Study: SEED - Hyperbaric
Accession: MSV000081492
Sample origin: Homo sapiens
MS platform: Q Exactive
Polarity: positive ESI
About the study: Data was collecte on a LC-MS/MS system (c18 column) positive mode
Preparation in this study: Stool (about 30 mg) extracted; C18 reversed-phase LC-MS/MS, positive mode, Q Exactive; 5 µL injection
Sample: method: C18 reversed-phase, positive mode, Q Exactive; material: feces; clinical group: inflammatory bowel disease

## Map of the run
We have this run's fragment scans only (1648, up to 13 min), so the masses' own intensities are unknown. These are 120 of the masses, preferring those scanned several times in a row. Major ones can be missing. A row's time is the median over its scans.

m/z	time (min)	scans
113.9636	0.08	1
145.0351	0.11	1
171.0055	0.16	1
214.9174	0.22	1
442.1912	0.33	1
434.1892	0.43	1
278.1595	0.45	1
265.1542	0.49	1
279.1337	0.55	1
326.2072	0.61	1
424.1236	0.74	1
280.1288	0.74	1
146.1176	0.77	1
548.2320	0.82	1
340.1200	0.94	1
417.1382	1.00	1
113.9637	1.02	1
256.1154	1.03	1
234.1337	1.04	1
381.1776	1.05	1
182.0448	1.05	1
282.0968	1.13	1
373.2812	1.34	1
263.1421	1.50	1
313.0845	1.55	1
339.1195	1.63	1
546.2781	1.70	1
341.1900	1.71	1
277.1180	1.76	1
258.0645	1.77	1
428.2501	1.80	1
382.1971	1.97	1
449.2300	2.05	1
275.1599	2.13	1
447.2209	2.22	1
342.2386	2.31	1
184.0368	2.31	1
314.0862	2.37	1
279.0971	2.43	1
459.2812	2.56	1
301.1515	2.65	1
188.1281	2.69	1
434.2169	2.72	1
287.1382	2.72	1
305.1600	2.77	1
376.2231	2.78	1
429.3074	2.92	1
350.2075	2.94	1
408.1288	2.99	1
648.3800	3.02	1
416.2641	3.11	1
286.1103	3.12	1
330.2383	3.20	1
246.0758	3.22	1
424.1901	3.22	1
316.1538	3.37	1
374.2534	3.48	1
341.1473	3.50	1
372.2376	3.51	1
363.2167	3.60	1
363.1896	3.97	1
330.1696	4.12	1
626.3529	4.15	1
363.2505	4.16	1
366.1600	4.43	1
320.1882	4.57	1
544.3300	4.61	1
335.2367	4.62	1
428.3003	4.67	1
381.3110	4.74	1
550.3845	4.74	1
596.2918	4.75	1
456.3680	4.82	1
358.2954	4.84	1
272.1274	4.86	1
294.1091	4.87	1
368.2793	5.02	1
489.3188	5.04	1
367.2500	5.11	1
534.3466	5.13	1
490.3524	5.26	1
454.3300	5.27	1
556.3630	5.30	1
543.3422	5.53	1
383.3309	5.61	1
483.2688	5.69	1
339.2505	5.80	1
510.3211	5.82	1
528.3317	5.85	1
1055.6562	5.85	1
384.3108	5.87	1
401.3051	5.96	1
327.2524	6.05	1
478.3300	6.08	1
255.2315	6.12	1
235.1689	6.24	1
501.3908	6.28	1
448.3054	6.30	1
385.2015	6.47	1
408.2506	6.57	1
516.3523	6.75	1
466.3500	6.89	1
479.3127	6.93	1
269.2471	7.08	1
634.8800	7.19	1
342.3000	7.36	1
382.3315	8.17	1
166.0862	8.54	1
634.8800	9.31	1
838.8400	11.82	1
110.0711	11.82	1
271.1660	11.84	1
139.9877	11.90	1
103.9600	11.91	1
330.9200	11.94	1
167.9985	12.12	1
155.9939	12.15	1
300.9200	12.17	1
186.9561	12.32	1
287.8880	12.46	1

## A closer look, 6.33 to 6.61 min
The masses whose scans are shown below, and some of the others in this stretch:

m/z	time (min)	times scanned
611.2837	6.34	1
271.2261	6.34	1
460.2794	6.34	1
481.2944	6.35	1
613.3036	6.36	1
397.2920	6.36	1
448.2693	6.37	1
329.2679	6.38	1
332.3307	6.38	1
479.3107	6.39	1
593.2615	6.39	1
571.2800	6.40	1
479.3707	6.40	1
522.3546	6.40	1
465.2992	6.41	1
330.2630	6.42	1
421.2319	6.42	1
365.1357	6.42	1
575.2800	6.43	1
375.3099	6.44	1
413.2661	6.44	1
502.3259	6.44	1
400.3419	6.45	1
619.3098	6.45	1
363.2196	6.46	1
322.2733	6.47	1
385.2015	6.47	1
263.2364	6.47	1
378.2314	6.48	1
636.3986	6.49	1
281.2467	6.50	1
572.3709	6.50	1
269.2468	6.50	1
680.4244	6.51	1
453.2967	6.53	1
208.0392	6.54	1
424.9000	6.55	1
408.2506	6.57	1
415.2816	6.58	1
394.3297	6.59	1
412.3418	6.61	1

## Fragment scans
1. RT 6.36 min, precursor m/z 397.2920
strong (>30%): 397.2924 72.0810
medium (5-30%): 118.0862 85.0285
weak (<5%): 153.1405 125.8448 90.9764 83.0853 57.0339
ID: Ion formula C21H42NaO5+; adduct and structure open. This ion alone may not settle the call.

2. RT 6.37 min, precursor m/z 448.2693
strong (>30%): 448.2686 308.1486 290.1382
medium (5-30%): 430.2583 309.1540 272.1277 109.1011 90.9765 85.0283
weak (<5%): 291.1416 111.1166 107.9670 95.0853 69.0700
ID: Ion C25H38NO6+; neutral C25H37NO6, RDBE 8; structure open.
Peak assignments: 69.0700 = C5H9+; 85.0283 = C4H5O2+; 95.0853 = C7H11+; 109.1011 = C8H13+; 272.1277 = C16H18NO3+; 290.1382 = C16H20NO4+; 308.1486 = C16H22NO5+; 430.2583 = C25H36NO5+ (H2O lost); 448.2686 = precursor

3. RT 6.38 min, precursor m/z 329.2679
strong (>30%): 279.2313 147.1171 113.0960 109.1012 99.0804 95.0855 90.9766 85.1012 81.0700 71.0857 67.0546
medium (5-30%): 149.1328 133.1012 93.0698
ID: A weak lead: FA 18:1;O2 methyl ester, C19H36O4, [M+H]+. (p = 0.67).
Peak assignments: 67.0546 = C5H7+; 71.0857 = C5H11+; 81.0700 = C6H9+; 85.1012 = C6H13+; 93.0698 = C7H9+; 95.0855 = C7H11+; 99.0804 = C6H11O+; 109.1012 = C8H13+; 113.0960 = C7H13O+; 133.1012 = C10H13+; 147.1171 = C11H15+; 149.1328 = C11H17+; 279.2313 = C18H31O2+

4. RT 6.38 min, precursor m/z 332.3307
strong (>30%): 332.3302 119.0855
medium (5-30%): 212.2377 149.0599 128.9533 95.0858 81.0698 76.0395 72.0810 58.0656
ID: Likely dodecyl-[(4-ethylphenyl)methyl]-dimethylazanium, CCCCCCCCCCCC[N+](C)(C)Cc1ccc(CC)cc1 or a close isomer (C23H42N, [M]+). (p = 0.73). Likely class: Benzene and substituted derivatives.
Peak assignments: 58.0656 = C3H8N+; 72.0810 = C4H10N+; 81.0698 = C6H9+; 95.0858 = C7H11+; 119.0855 = C9H11+; 212.2377 = C14H30N+; 332.3302 = precursor

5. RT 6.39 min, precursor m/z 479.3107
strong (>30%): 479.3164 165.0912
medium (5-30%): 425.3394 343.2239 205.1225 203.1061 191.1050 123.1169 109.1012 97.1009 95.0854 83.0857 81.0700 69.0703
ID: Fragments with one fitting formula: 123.1169 C9H15+, 109.1012 C8H13+, 97.1009 C7H13+, 95.0854 C7H11+, 83.0857 C6H11+, 81.0700 C6H9+, 69.0703 C5H9+. No formula scored well. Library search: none.

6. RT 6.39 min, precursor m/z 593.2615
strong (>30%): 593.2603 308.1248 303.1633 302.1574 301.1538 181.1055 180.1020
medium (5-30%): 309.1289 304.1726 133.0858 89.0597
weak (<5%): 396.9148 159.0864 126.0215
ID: Tentative composition C34H38N2NaO6+. (p = 0.54).
Peak assignments: 180.1020 = C10H14NO2+; 301.1538 = C17H21N2O3+; 302.1574 = C12H25NNaO6+; 304.1726 = C12H27NNaO6+; 308.1248 = C17H19NNaO3+; 593.2603 = precursor

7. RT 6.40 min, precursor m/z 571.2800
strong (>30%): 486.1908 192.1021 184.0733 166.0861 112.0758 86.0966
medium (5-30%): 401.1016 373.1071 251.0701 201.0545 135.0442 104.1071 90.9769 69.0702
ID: Fragments with one fitting formula: 112.0758 C6H10NO+, 104.1071 C5H14NO+, 86.0966 C5H12N+, 69.0702 C5H9+. Ranked ion formulas (unconfirmed): C34H39N2O6+, score 0.21. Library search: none.

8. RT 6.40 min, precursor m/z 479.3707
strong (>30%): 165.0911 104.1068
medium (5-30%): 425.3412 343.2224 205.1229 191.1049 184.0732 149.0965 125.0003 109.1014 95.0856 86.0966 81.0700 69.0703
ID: Fragments with one fitting formula: 149.0965 C10H13O+, 109.1014 C8H13+, 104.1068 C5H14NO+, 95.0856 C7H11+, 86.0966 C5H12N+, 81.0700 C6H9+, 69.0703 C5H9+. Possible markers: 104.1068 (choline). No formula scored well. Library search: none.

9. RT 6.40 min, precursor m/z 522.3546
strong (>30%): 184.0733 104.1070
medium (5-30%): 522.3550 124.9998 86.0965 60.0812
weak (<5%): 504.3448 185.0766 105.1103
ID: LPC 18:1, C26H52NO7P, [M+H]+; lysophosphatidylcholine by its class-specific fragments.
Peak assignments: 60.0812 = C3H10N+; 86.0965 = C5H12N+; 104.1070 = C5H14NO+; 124.9998 = C2H6O4P+; 184.0733 = C5H15NO4P+; 504.3448 = C26H51NO6P+ (H2O lost); 522.3550 = precursor

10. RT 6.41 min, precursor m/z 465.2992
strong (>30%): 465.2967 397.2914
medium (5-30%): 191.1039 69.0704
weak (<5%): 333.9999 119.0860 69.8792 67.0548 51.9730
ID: Fragments with one fitting formula: 119.0860 C9H11+, 69.0704 C5H9+, 67.0548 C5H7+. No formula scored well. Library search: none.

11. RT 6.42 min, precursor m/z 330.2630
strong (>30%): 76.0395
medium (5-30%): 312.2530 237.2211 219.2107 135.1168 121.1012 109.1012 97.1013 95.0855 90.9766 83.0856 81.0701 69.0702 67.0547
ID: [M+H]+, C18H35NO4, CCCCCCCCCCCCCC(O)CC(=O)NCC(=O)O, 3-hydroxyhexadecanoyl glycine [level 2] Chain isomers are possible. (Organic acids and derivatives > Carboxylic acids and derivatives).
Peak assignments: 67.0547 = C5H7+; 69.0702 = C5H9+; 76.0395 = C2H6NO2+; 81.0701 = C6H9+; 83.0856 = C6H11+; 95.0855 = C7H11+; 97.1013 = C7H13+; 109.1012 = C8H13+; 121.1012 = C9H13+; 135.1168 = C10H15+; 219.2107 = C16H27+; 237.2211 = C16H29O+ (C2H7NO3 lost); 312.2530 = C18H34NO3+ (H2O lost)

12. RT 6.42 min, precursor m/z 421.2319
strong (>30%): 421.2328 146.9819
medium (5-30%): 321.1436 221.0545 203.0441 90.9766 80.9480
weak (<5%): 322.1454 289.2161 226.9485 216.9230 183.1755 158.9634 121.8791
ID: Ion C18H39NaO7P+, likely [M+Na]+ of C18H39O7P; structure open. (p = 0.97). Likely class: Organic phosphoric acids and derivatives.
Ranked candidates for C18H39O7P [M+Na]+: 0.17 Tri(butoxyethyl)phosphate, CCCCOCCOP(=O)(OCCOCCCC)OCCOCCCC; 0.83 not listed
Peak assignments: 146.9819 = C2H5NaO4P+; 203.0441 = C6H13NaO4P+; 221.0545 = C6H15NaO5P+; 321.1436 = C12H27NaO6P+; 421.2328 = precursor

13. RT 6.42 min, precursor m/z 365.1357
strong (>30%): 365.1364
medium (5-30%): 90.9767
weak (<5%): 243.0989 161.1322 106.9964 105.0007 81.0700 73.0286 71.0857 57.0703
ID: Tentative composition C20H22NaO5+. (p = 0.51).
Peak assignments: 57.0703 = C4H9+; 71.0857 = C5H11+; 73.0286 = C3H5O2+; 81.0700 = C6H9+; 161.1322 = C12H17+; 243.0989 = C13H16NaO3+; 365.1364 = precursor

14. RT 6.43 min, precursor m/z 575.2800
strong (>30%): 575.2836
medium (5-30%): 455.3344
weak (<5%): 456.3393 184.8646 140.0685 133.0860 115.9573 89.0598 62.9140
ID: Fragments with one fitting formula: 133.0860 C6H13O3+, 89.0598 C4H9O2+. Possible markers: 133.0860 (polyethylene glycol unit), 89.0598 (polyethylene glycol unit). No formula scored well. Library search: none.

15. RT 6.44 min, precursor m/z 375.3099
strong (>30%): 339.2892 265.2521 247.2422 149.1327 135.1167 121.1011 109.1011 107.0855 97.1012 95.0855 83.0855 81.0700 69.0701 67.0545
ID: Likely the lipid MG 18:0;O (C21H42O5, [M+H]+). (p = 0.87).
Peak assignments: 67.0545 = C5H7+; 69.0701 = C5H9+; 81.0700 = C6H9+; 83.0855 = C6H11+; 95.0855 = C7H11+; 97.1012 = C7H13+; 107.0855 = C8H11+; 109.1011 = C8H13+; 121.1011 = C9H13+; 135.1167 = C10H15+; 149.1327 = C11H17+; 247.2422 = C18H31+; 265.2521 = C18H33O+; 339.2892 = C21H39O3+ (2 H2O lost)

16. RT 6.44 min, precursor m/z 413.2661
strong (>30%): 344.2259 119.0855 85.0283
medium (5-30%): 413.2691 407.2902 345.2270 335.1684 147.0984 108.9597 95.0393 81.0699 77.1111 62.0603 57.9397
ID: Appears at about the same time as scan 15, and the two masses fit one molecule, C21H42O5, as [M+H]+ there and [M+K]+ here. That would make the ion C21H42KO5+.

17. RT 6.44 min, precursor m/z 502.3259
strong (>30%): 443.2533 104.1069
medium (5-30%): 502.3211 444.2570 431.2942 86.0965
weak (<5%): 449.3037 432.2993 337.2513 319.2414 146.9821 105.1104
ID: Ion C24H50NNaO6P+, likely [M+Na]+ of C24H50NO6P; structure open. (p = 0.99). Likely class: Glycerophospholipids.
Peak assignments: 86.0965 = C5H12N+; 104.1069 = C5H14NO+; 146.9821 = C2H5NaO4P+; 443.2533 = C21H41NaO6P+ (C3H9N lost); 449.3037 = C23H46O6P+ (CH4NNa lost); 502.3211 = precursor

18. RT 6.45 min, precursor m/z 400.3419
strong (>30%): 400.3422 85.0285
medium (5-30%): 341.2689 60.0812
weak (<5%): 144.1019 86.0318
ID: Ion formula C23H46NO4+; adduct and structure open. (p = 1.00). Likely class: Fatty Acyls.
Peak assignments: 60.0812 = C3H10N+; 85.0285 = C4H5O2+; 341.2689 = C20H37O4+ (C3H9N lost); 400.3422 = precursor

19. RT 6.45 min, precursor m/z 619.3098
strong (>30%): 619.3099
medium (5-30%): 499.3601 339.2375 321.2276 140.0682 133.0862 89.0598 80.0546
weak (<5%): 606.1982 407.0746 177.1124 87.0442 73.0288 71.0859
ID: Fragments with one fitting formula: 133.0862 C6H13O3+, 89.0598 C4H9O2+, 87.0442 C4H7O2+, 73.0288 C3H5O2+, 71.0859 C5H11+. Possible markers: 133.0862 (polyethylene glycol unit), 89.0598 (polyethylene glycol unit). No formula scored well. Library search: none.

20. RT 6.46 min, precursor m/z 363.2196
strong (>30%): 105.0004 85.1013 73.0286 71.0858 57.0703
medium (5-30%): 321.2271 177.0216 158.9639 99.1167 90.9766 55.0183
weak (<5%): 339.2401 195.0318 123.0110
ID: Tentative composition C18H35O5S+. (p = 0.80).
Ranked candidates for C18H34O5S [M+H]+: 0.17 CCCCCCCCCCCCOC(=O)CCS(=O)CCC(=O)O (in silico); 0.83 not listed
Peak assignments: 55.0183 = C3H3O+; 57.0703 = C4H9+; 71.0858 = C5H11+; 73.0286 = C3H5O2+; 85.1013 = C6H13+; 99.1167 = C7H15+; 105.0004 = C3H5O2S+; 177.0216 = C6H9O4S+

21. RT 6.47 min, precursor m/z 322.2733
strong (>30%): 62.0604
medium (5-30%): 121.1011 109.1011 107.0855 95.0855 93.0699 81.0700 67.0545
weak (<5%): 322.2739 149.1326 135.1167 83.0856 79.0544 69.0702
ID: A weak lead: NAE 18:3, C20H35NO2, [M+H]+. (p = 0.98).
Peak assignments: 62.0604 = C2H8NO+; 67.0545 = C5H7+; 69.0702 = C5H9+; 79.0544 = C6H7+; 81.0700 = C6H9+; 93.0699 = C7H9+; 95.0855 = C7H11+; 107.0855 = C8H11+; 109.1011 = C8H13+; 121.1011 = C9H13+; 322.2739 = precursor

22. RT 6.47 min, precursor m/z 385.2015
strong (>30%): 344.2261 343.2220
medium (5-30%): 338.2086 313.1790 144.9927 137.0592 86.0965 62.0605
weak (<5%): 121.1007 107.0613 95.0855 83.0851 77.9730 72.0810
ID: Tentative composition C18H34NaO5S+. This ion alone may not settle the call. Much of the strong signal is not assigned to this ion.

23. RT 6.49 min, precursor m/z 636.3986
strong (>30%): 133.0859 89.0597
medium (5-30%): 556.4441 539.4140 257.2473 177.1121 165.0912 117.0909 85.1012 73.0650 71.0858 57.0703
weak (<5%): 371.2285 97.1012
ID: Ion C28H62NO12S+, likely [M+NH4]+ of C28H58O12S; structure open. (p = 0.82). Likely class: Organic sulfuric acids and derivatives.
Ranked candidates for C28H58O12S [M+NH4]+: 0.50 CCCCCCCCCCCCOCCOCCOCCOCCOCCOCCOCCOCCOS(=O)(=O)O; 0.50 not listed
Peak assignments: 57.0703 = C4H9+; 71.0858 = C5H11+; 73.0650 = C4H9O+; 85.1012 = C6H13+; 89.0597 = C4H9O2+; 97.1012 = C7H13+; 117.0909 = C6H13O2+; 133.0859 = C6H13O3+; 165.0912 = C10H13O2+; 177.1121 = C8H17O4+; 257.2473 = C16H33O2+; 371.2285 = C16H35O9+; 539.4140 = C28H59O9+ (H3NO3S lost)

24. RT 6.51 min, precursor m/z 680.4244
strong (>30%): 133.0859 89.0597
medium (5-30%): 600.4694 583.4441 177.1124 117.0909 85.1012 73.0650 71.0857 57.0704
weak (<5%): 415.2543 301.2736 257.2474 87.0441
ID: Tentatively CCCCCCCCCCCCOCCOCCOCCOCCOCCOCCOCCOCCOCCOS(=O)(=O)O or a related isomer (C30H62O13S, [M+NH4]+). (p = 0.56). Likely class: Organic sulfuric acids and derivatives.
Peak assignments: 57.0704 = C4H9+; 71.0857 = C5H11+; 73.0650 = C4H9O+; 85.1012 = C6H13+; 89.0597 = C4H9O2+; 117.0909 = C6H13O2+; 133.0859 = C6H13O3+; 177.1124 = C8H17O4+; 257.2474 = C16H33O2+; 301.2736 = C18H37O3+; 583.4441 = C30H63O10+ (H3NO3S lost)

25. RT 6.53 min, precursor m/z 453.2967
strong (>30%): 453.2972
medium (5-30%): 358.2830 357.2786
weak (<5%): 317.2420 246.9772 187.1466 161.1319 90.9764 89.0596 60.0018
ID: Fragments with one fitting formula: 161.1319 C12H17+, 89.0596 C4H9O2+. No formula scored well. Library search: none.

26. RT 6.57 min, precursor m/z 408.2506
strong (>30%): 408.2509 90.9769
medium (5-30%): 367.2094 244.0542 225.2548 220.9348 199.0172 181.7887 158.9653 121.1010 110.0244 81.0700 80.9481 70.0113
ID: Tentative composition C24H35NNaO3+. This ion alone may not settle the call.

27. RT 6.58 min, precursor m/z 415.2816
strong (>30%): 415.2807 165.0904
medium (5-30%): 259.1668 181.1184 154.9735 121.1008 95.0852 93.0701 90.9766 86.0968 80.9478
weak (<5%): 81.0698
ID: Fragments with one fitting formula: 121.1008 C9H13+, 95.0852 C7H11+, 93.0701 C7H9+, 86.0968 C5H12N+, 81.0698 C6H9+. Possible markers: 86.0968 (leucine or isoleucine immonium). No formula scored well. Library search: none.

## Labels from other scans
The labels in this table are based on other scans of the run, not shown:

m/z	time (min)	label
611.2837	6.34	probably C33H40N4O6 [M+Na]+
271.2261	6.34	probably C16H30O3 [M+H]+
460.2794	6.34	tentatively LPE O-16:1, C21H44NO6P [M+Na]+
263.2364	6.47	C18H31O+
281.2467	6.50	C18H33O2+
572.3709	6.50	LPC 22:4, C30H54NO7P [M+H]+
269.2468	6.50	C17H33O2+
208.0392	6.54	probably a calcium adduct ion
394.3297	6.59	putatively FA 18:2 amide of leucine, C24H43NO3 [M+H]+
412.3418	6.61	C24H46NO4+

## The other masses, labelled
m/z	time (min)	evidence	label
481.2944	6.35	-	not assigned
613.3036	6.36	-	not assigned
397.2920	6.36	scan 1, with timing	probably [M+Na]+ of the molecule that gives 375.3099 (likely MG 18:0;O)
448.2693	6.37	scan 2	C25H38NO6+
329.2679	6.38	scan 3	tentatively FA 18:1;O2 methyl ester, C19H36O4 [M+H]+
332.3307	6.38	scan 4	likely dodecyl-[(4-ethylphenyl)methyl]-dimethylazanium or an isomer, C23H42N [M]+, usually a lab contaminant
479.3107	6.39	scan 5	not assigned
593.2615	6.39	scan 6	tentatively C34H38N2NaO6+
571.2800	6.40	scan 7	not assigned
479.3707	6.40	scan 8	not assigned
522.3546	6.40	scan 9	LPC 18:1, C26H52NO7P [M+H]+
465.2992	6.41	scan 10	not assigned
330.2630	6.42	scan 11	putatively 3-hydroxyhexadecanoyl glycine or an isomer, C18H35NO4 [M+H]+
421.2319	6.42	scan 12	probably C18H39O7P [M+Na]+
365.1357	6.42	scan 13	tentatively C20H22NaO5+
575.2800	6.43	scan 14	not assigned
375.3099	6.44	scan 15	likely MG 18:0;O, C21H42O5 [M+H]+
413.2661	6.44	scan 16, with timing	probably [M+K]+ of the molecule that gives 375.3099 (likely MG 18:0;O)
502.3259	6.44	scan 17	probably C24H50NO6P [M+Na]+
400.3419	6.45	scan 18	C23H46NO4+
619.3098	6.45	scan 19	not assigned
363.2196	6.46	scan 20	tentatively C18H35O5S+
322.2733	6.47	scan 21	tentatively NAE 18:3, C20H35NO2 [M+H]+
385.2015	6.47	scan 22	tentatively C18H34NaO5S+ (the spectrum may be mixed)
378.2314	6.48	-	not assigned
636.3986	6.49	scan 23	probably C28H58O12S [M+NH4]+
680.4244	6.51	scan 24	tentatively CCCCCCCCCCCCOCCOCCOCCOCCOCCOCCOCCOCCOCCOS(=O)(=O)O or an isomer, C30H62O13S [M+NH4]+, usually a lab contaminant
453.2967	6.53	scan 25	not assigned
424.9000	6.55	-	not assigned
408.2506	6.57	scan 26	tentatively C24H35NNaO3+
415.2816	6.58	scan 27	not assigned

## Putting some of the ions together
- At 6.44 min, 3 masses probably come from one molecule, likely MG 18:0;O (C21H42O5): 375.3099 [M+H]+, 397.2920 [M+Na]+ and 413.2661 [M+K]+.